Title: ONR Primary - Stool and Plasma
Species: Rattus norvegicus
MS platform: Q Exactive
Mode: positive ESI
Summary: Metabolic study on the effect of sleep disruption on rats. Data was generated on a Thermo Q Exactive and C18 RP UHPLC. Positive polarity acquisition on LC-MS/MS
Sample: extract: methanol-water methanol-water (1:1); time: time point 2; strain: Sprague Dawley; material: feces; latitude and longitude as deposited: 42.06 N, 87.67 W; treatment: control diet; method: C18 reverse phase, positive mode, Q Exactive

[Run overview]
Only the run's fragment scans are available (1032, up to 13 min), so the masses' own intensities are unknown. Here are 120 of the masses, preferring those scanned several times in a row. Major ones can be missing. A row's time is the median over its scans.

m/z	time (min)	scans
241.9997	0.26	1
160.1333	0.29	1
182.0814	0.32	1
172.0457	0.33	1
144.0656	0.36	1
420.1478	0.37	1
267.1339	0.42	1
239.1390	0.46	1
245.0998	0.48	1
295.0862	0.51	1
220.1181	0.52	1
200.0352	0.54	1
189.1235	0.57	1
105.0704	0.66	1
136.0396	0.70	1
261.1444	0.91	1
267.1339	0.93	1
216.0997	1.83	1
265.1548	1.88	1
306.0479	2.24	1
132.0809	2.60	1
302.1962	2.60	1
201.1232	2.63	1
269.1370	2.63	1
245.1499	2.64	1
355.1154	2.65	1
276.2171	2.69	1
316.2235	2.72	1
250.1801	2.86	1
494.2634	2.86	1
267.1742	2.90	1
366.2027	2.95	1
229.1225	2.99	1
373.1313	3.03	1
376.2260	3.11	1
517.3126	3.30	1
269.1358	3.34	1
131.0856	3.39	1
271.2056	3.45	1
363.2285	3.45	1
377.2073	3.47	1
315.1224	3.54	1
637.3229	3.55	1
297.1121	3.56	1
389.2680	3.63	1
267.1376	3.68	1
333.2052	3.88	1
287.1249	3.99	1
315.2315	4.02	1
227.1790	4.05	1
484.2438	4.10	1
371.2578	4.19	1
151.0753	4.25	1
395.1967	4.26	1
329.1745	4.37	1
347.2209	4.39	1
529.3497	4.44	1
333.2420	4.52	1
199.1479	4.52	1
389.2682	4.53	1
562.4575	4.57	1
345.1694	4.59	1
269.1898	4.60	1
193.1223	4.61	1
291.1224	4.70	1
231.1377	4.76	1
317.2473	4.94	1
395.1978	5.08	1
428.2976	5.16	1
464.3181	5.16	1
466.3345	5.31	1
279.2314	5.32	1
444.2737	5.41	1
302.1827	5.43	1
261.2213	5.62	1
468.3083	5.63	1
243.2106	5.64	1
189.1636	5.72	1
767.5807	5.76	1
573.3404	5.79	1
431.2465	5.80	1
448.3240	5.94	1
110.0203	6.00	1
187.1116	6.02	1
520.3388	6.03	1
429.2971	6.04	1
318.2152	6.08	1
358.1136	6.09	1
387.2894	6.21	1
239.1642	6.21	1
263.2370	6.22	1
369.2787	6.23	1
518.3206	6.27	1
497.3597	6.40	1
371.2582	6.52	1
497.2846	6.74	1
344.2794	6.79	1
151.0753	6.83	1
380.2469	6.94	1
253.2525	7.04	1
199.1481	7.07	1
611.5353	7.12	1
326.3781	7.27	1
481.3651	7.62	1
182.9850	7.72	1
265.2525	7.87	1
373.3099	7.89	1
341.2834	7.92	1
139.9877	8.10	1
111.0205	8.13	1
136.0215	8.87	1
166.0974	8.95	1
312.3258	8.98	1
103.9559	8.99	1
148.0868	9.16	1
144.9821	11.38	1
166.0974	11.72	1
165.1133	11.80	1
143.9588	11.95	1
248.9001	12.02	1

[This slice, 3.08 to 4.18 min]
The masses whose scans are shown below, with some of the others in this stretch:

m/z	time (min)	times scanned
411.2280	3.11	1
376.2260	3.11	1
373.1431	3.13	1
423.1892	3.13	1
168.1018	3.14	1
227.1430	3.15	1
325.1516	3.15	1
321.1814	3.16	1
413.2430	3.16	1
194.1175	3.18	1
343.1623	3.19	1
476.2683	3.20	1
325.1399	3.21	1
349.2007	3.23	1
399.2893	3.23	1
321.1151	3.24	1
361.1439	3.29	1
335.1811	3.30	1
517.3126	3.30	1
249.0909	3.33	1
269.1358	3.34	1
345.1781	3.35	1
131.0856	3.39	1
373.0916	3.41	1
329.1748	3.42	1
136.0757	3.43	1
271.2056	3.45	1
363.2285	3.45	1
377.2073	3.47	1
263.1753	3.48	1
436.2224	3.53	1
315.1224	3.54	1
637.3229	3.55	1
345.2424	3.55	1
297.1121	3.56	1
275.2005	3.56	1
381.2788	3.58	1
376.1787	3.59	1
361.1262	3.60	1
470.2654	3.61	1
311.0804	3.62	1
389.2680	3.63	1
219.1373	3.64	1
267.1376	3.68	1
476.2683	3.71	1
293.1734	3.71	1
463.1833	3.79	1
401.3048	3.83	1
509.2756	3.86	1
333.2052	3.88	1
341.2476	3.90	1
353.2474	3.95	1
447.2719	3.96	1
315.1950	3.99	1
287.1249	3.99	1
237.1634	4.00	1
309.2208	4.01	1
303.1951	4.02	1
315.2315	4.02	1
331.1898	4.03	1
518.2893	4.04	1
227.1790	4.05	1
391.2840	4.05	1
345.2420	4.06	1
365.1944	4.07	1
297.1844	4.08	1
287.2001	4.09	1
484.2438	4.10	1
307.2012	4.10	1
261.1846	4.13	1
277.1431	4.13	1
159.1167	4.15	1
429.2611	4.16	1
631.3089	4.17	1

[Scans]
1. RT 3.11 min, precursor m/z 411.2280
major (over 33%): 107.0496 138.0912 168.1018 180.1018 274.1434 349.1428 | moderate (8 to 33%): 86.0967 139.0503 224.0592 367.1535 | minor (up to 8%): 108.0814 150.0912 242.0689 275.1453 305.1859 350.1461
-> C24H31N2O4+; most likely C24H30N2O4 as [M+H]+. No structure assigned. This scan alone may not settle the call.
Peak formulas, by exact mass: 86.0967 C5H12N+; 107.0496 C7H7O+; 108.0814 C7H10N+; 138.0912 C8H12NO+; 139.0503 C6H7N2O2+; 150.0912 C9H12NO+; 168.1018 C9H14NO2+; 180.1018 C10H14NO2+; 224.0592 C13H8N2O2+•; 274.1434 C16H20NO3+; 305.1859 C17H25N2O3+

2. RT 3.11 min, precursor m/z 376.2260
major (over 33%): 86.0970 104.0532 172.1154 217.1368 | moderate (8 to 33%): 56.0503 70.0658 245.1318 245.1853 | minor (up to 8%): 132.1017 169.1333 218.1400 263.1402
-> C17H34N3O4S+; most likely C17H33N3O4S as [M+H]+. No structure assigned. Class: Carboxylic acids and derivatives. This scan alone may not settle the call.
Peak formulas, by exact mass: 56.0503 C3H6N+; 70.0658 C4H8N+; 86.0970 C5H12N+; 104.0532 C4H10NS+; 132.1017 C6H14NO2+; 169.1333 C9H17N2O+; 172.1154 C9H18NS+; 217.1368 C10H21N2OS+; 245.1318 C11H21N2O2S+; 245.1853 C12H25N2O3+

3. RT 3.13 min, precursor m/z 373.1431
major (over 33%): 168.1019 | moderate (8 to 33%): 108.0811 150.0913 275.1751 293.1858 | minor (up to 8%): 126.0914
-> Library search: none. Tentative formulas, best first: C16H25N2O6S+ 0.22. Neutral losses: SO3 to 293.1858. Low-mass fragments fit 126.0914 C7H12NO+, 108.0811 C7H10N+.

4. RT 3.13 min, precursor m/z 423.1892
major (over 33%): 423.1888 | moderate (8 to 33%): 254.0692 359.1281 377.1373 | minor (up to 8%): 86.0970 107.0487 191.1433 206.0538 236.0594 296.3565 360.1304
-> C22H28N2NaO5+; most likely C22H28N2O5 as [M+Na]+. No structure assigned. Another ion of the same compound would help confirm this.
Peak formulas, by exact mass: 86.0970 C5H12N+; 107.0487 C7H7O+; 191.1433 C13H19O+; 254.0692 C14H10N2O3+•; 377.1373 C21H22NaO5+ loss of CH6N2; 423.1888 C22H28N2NaO5+ (precursor)

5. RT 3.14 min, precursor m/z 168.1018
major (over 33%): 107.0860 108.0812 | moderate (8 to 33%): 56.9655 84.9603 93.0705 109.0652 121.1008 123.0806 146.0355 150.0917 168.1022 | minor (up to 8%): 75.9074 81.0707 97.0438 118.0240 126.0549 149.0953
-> C9H14NO2+; most likely C9H13NO2 as [M+H]+. No structure assigned.
Peak formulas, by exact mass: 81.0707 C6H9+ loss of C3H5NO2; 93.0705 C7H9+ loss of C2H5NO2; 107.0860 C8H11+ loss of CH3NO2; 108.0812 C7H10N+ loss of C2H4O2; 109.0652 C7H9O+ loss of C2H5NO; 123.0806 C8H11O+ loss of CH3NO; 126.0549 C6H8NO2+ loss of C3H6; 150.0917 C9H12NO+ loss of H2O; 168.1022 C9H14NO2+ (precursor)

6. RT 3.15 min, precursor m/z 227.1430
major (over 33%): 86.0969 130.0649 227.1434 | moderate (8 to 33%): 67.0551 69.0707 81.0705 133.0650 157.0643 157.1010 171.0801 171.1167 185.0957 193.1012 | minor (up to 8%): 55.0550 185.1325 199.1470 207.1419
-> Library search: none. No confident formula. Neutral losses: C3H6 to 185.0957, C4H8 to 171.0801. Low-mass fragments fit 171.1167 C13H15+, 157.1010 C12H13+, 81.0705 C6H9+, 69.0707 C5H9+, 55.0550 C4H7+.

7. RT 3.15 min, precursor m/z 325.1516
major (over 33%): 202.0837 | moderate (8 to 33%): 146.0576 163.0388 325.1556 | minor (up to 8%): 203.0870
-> C17H22N2NaO3+; most likely C17H22N2O3 as [M+Na]+. No structure assigned.
Peak formulas, by exact mass: 146.0576 C7H9NNaO+; 163.0388 C9H7O3+; 202.0837 C10H13NNaO2+; 325.1556 C17H22N2NaO3+ (precursor)

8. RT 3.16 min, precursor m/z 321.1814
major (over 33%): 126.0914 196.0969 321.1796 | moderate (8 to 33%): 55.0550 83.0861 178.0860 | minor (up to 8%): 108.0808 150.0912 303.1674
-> Best ion formula, uncertain: C17H25N2O4+.
Peak formulas, by exact mass: 55.0550 C4H7+; 83.0861 C6H11+; 108.0808 C7H10N+; 126.0914 C7H12NO+; 150.0912 C9H12NO+; 178.0860 C10H12NO2+; 196.0969 C10H14NO3+; 321.1796 C17H25N2O4+ (precursor)

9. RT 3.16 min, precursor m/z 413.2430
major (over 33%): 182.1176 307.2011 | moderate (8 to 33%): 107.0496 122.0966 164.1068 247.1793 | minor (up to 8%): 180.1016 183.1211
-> Best ion formula, uncertain: C24H33N2O4+.
Peak formulas, by exact mass: 107.0496 C7H7O+; 122.0966 C8H12N+; 164.1068 C10H14NO+; 180.1016 C10H14NO2+; 182.1176 C10H16NO2+; 307.2011 C17H27N2O3+

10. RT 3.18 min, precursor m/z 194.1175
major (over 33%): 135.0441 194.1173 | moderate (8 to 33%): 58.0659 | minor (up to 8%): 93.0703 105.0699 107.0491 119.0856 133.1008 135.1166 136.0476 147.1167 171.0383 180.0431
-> Tentatively (4-carboxyphenyl)methyl-trimethylazanium, C[N+](C)(C)Cc1ccc(C(=O)O)cc1 (C11H16NO2, [M]+).
Possible structures for C11H16NO2 [M]+ (probability): (4-carboxyphenyl)methyl-trimethylazanium, C[N+](C)(C)Cc1ccc(C(=O)O)cc1 (0.54); (3-carboxyphenyl)methyl-trimethylazanium, C[N+](C)(C)Cc1cccc(C(=O)O)c1 (0.06); other (0.40)
Peak formulas, by exact mass: 58.0659 C3H8N+; 93.0703 C7H9+; 105.0699 C8H9+ loss of C3H7NO2; 107.0491 C7H7O+ loss of C4H9NO; 119.0856 C9H11+ loss of C2H5NO2; 133.1008 C10H13+ loss of CH3NO2; 135.0441 C8H7O2+ loss of C3H9N; 135.1166 C10H15+ loss of CHNO2; 194.1173 C11H16NO2+ (precursor)

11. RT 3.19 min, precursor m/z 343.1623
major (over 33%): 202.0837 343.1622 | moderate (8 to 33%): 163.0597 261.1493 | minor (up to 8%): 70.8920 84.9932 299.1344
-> Best ion formula, uncertain: C17H24N2NaO4+.
Peak formulas, by exact mass: 84.9932 C4NNa+•; 202.0837 C10H13NNaO2+; 261.1493 C16H21O3+ loss of CH3N2NaO; 343.1622 C17H24N2NaO4+ (precursor)

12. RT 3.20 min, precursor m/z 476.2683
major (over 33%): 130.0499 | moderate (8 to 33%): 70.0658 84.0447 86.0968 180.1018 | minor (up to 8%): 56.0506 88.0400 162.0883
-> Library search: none. Tentative formulas, best first: C23H42NO7S+ 0.32. Low-mass fragments fit 130.0499 C5H8NO3+, 88.0400 C3H6NO2+, 86.0968 C5H12N+, 84.0447 C4H6NO+, 70.0658 C4H8N+.

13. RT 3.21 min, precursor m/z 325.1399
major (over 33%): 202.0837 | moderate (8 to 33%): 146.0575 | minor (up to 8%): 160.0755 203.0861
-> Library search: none. Tentative formulas, best first: C15H21N2O6+ 0.15.

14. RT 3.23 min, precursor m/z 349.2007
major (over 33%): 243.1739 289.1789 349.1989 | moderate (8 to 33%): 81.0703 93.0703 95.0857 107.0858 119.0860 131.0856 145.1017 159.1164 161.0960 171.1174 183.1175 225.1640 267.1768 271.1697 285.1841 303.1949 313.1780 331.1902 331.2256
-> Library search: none. No confident formula. Neutral losses: H2O to 331.1902, CH2O2 to 303.1949, CH2O2 + H2O to 285.1841. Low-mass fragments fit 171.1174 C13H15+, 159.1164 C12H15+, 145.1017 C11H13+, 131.0856 C10H11+, 119.0860 C9H11+, 107.0858 C8H11+, 95.0857 C7H11+, 93.0703 C7H9+, 81.0703 C6H9+.

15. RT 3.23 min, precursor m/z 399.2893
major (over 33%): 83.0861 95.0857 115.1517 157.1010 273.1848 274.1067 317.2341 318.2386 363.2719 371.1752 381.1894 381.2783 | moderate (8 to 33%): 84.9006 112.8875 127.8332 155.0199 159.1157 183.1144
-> Ion formula C26H39O3+; adduct and structure open.

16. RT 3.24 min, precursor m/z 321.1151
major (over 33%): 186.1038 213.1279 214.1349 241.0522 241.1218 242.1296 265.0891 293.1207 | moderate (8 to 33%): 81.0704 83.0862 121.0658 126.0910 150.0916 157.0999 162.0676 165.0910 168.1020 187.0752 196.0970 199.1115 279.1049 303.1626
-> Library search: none. No confident formula. Neutral losses: CO to 293.1207, C2H2O to 279.1049. Low-mass fragments fit 83.0862 C6H11+, 81.0704 C6H9+.

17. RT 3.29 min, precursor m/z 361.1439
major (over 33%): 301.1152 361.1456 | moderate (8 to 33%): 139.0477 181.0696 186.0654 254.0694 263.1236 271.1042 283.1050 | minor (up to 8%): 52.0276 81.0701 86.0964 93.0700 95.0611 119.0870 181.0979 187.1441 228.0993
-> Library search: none. No confident formula. Low-mass fragments fit 95.0611 C5H7N2+, 93.0700 C7H9+, 86.0964 C5H12N+, 81.0701 C6H9+.

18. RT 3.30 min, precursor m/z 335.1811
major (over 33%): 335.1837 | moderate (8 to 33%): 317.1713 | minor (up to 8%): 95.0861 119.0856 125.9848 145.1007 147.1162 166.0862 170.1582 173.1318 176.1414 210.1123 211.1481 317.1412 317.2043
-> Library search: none. Tentative formulas, best first: C14H27N2O7+ 0.94. Top candidate: [M+H]+ of C14H26N2O7. If C14H27N2O7+: fragment formulas: 317.1713 C14H25N2O6+, 210.1123 C11H16NO3+, 173.1318 C13H17+, 166.0862 C9H12NO2+, 147.1162 C11H15+, 145.1007 C11H13+, 119.0856 C9H11+, 95.0861 C7H11+. Neutral losses: H2O to 317.1713.

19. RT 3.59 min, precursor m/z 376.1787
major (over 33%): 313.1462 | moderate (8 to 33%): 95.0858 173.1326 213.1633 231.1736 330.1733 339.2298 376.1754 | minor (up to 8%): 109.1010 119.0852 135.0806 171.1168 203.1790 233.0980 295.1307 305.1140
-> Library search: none. Tentative formulas, best first: C20H27ClN3O2+ 0.54; C17H30NO6S+ 0.39. Top candidate: [M+H]+ of C20H26ClN3O2. If C20H27ClN3O2+: assigned product ions: 330.1733 C19H25ClN3+, 313.1462 C19H22ClN2+, 213.1633 C16H21+, 203.1790 C15H23+, 173.1326 C13H17+, 171.1168 C13H15+, 135.0806 C9H11O+, 119.0852 C9H11+, 109.1010 C8H13+, 95.0858 C7H11+. Neutral losses: CH2O2 to 330.1733.

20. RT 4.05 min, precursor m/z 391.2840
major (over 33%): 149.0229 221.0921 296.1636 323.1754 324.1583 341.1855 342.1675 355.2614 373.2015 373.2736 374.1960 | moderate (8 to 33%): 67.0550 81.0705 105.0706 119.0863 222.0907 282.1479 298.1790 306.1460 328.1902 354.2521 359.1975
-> Best ion formula, uncertain: C24H39O4+. Some main peaks are unassigned, so the spectrum may be mixed.

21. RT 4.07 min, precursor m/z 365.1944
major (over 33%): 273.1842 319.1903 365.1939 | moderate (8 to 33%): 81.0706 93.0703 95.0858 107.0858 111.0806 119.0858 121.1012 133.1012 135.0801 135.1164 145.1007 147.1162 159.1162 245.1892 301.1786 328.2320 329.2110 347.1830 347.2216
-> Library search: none. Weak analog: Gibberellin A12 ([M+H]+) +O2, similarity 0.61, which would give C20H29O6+. No confident formula. Neutral losses: CH2O2 to 319.1903, CH2O2 + H2O to 301.1786. Low-mass fragments fit 145.1007 C11H13+, 135.1164 C10H15+, 133.1012 C10H13+, 121.1012 C9H13+, 119.0858 C9H11+, 111.0806 C7H11O+, 107.0858 C8H11+, 95.0858 C7H11+, 93.0703 C7H9+, 81.0706 C6H9+.

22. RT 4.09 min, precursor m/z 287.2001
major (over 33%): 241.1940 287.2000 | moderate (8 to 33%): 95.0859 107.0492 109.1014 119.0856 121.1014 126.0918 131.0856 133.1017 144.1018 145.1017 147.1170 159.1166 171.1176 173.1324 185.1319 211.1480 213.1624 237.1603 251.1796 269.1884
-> Ion formula C19H27O2+; adduct and structure open.
Peak formulas, by exact mass: 95.0859 C7H11+; 107.0492 C7H7O+; 109.1014 C8H13+; 119.0856 C9H11+; 121.1014 C9H13+; 131.0856 C10H11+; 133.1017 C10H13+; 145.1017 C11H13+; 147.1170 C11H15+; 159.1166 C12H15+; 171.1176 C13H15+; 173.1324 C13H17+; 185.1319 C14H17+; 211.1480 C16H19+ loss of C3H8O2; 251.1796 C19H23+ loss of 2 H2O; 287.2000 C19H27O2+ (precursor)

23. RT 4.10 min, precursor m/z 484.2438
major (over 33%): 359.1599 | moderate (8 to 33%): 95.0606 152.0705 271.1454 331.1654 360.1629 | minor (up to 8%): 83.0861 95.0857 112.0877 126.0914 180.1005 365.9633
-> Ion formula C26H34N3O6+; adduct and structure open. Class: Tetrapyrroles and derivatives.
Peak formulas, by exact mass: 83.0861 C6H11+; 95.0606 C5H7N2+; 95.0857 C7H11+; 112.0877 C5H10N3+; 126.0914 C7H12NO+; 152.0705 C8H10NO2+; 271.1454 C16H19N2O2+; 331.1654 C18H23N2O4+; 359.1599 C19H23N2O5+

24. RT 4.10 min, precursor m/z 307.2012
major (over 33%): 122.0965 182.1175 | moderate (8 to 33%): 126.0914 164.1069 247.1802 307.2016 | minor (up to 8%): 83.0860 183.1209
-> Best ion formula, uncertain: C17H27N2O3+.
Peak formulas, by exact mass: 83.0860 C6H11+; 122.0965 C8H12N+; 126.0914 C7H12NO+; 164.1069 C10H14NO+; 182.1175 C10H16NO2+; 247.1802 C15H23N2O+ loss of C2H4O2; 307.2016 C17H27N2O3+ (precursor)

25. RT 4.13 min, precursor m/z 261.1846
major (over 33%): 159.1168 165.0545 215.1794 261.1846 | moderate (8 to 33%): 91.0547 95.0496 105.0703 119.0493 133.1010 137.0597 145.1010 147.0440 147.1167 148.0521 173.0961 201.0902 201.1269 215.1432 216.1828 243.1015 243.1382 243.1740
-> C17H25O2+; most likely C17H24O2 as [M+H]+. No structure assigned.
Peak formulas, by exact mass: 91.0547 C7H7+; 95.0496 C6H7O+; 105.0703 C8H9+; 119.0493 C8H7O+; 133.1010 C10H13+; 137.0597 C8H9O2+; 145.1010 C11H13+; 147.0440 C9H7O2+; 147.1167 C11H15+; 148.0521 C9H8O2+•; 159.1168 C12H15+; 173.0961 C12H13O+ loss of C5H12O; 201.1269 C14H17O+ loss of C3H8O; 215.1432 C15H19O+ loss of C2H6O; 215.1794 C16H23+ loss of CH2O2; 243.1740 C17H23O+ loss of H2O; 261.1846 C17H25O2+ (precursor)

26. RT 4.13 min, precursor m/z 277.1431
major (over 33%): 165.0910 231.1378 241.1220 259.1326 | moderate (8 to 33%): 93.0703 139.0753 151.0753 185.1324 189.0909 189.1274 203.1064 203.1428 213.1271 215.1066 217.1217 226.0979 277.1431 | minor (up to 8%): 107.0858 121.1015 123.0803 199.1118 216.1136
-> C16H21O4+; most likely C16H20O4 as [M+H]+. No structure assigned.
Possible structures (probability): CC1=C(C)C(=O)C(CCC2(C)CCC(=O)O2)=C(C)C1=O as [M+H]+ (0.21); CC(=CCC1=C(C)C(=O)C(C)=C(C)C1=O)CCC(=O)O as [M+H]+ (0.16); Tocopheronic acid, CC1=C(C)C(=O)C(CCC(C)(O)CCC(=O)O)=C(C)C1=O as [M+H-H2O]+ (0.07); other (0.56)
Peak formulas, by exact mass: 93.0703 C7H9+; 107.0858 C8H11+; 121.1015 C9H13+; 123.0803 C8H11O+; 139.0753 C8H11O2+; 151.0753 C9H11O2+; 165.0910 C10H13O2+; 185.1324 C14H17+ loss of C2H4O4; 189.0909 C12H13O2+ loss of C4H8O2; 189.1274 C13H17O+ loss of C3H4O3; 199.1118 C14H15O+ loss of C2H6O3; 203.1064 C13H15O2+ loss of C3H6O2; 203.1428 C14H19O+ loss of C2H2O3; 213.1271 C15H17O+ loss of CH2O2 + H2O; 215.1066 C14H15O2+ loss of C2H6O2; 217.1217 C14H17O2+ loss of C2H4O2; 231.1378 C15H19O2+ loss of CH2O2; 241.1220 C16H17O2+ loss of 2 H2O; 259.1326 C16H19O3+ loss of H2O; 277.1431 C16H21O4+ (precursor)

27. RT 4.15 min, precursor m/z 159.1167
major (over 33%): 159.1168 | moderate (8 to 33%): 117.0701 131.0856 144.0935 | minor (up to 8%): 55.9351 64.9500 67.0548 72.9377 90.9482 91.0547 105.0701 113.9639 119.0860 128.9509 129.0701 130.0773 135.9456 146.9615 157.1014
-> Ion formula C12H15+; adduct and structure open.
Peak formulas, by exact mass: 67.0548 C5H7+ loss of C7H8; 91.0547 C7H7+ loss of C5H8; 105.0701 C8H9+ loss of C4H6; 117.0701 C9H9+ loss of C3H6; 119.0860 C9H11+ loss of C3H4; 129.0701 C10H9+ loss of C2H6; 131.0856 C10H11+ loss of C2H4; 144.0935 C11H12+•; 159.1168 C12H15+ (precursor)

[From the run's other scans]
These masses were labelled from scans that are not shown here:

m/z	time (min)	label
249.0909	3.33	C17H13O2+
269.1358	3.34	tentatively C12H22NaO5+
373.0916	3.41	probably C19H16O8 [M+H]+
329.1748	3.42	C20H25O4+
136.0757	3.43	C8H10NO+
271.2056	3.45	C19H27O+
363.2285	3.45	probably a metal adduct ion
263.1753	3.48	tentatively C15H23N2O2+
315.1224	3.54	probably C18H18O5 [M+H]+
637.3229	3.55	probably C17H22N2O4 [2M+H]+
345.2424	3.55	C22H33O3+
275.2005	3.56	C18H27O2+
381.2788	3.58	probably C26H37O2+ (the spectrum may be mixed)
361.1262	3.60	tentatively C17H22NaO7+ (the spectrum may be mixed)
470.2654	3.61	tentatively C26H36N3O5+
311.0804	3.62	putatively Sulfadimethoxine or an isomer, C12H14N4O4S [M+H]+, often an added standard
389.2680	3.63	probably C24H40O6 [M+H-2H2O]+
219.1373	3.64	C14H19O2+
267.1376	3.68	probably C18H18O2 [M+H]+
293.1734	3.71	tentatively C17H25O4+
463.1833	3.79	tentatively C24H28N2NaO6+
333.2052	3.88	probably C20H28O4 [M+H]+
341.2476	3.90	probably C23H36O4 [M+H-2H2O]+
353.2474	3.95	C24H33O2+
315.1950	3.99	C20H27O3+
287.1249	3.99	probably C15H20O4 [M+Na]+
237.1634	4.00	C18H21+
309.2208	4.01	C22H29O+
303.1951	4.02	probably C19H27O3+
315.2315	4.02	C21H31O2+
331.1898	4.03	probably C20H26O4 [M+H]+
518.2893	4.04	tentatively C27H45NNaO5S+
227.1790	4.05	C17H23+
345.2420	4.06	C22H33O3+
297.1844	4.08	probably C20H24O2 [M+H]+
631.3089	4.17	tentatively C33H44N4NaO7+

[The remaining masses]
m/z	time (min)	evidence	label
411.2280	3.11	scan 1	probably C24H30N2O4 [M+H]+
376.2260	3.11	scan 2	probably C17H33N3O4S [M+H]+
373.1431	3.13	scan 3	unknown
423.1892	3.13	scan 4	probably C22H28N2O5 [M+Na]+
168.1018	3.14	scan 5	probably C9H13NO2 [M+H]+
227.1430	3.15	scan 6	unknown
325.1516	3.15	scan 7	probably C17H22N2O3 [M+Na]+
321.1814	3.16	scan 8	tentatively C17H25N2O4+
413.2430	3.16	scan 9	tentatively C24H33N2O4+
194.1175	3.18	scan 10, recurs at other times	tentatively (4-carboxyphenyl)methyl-trimethylazanium, C11H16NO2 [M]+, usually a lab contaminant (perhaps background, or a peak's tail)
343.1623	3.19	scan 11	tentatively C17H24N2NaO4+
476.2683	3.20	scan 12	unknown
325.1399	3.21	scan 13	unknown
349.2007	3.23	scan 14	unknown
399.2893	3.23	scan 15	probably C26H39O3+
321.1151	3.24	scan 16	unknown
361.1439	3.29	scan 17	unknown
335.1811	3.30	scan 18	unknown
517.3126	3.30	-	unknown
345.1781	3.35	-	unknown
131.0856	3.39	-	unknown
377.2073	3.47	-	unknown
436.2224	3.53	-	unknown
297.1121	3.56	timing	probably [M+H-H2O]+ of the molecule that gives 315.1224 (C18H18O5)
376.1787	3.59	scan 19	unknown
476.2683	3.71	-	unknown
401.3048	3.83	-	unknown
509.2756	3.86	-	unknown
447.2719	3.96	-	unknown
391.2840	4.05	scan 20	tentatively C24H39O4+ (the spectrum may be mixed)
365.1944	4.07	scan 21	unknown
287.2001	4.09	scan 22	C19H27O2+
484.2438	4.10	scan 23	C26H34N3O6+
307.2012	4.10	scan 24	tentatively C17H27N2O3+
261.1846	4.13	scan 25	probably C17H24O2 [M+H]+
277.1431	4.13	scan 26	probably C16H20O4 [M+H]+
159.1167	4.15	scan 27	C12H15+
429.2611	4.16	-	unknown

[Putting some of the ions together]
- At 3.54 min, 2 masses probably come from one molecule, C18H18O5: 315.1224 [M+H]+ and 297.1121 [M+H-H2O]+.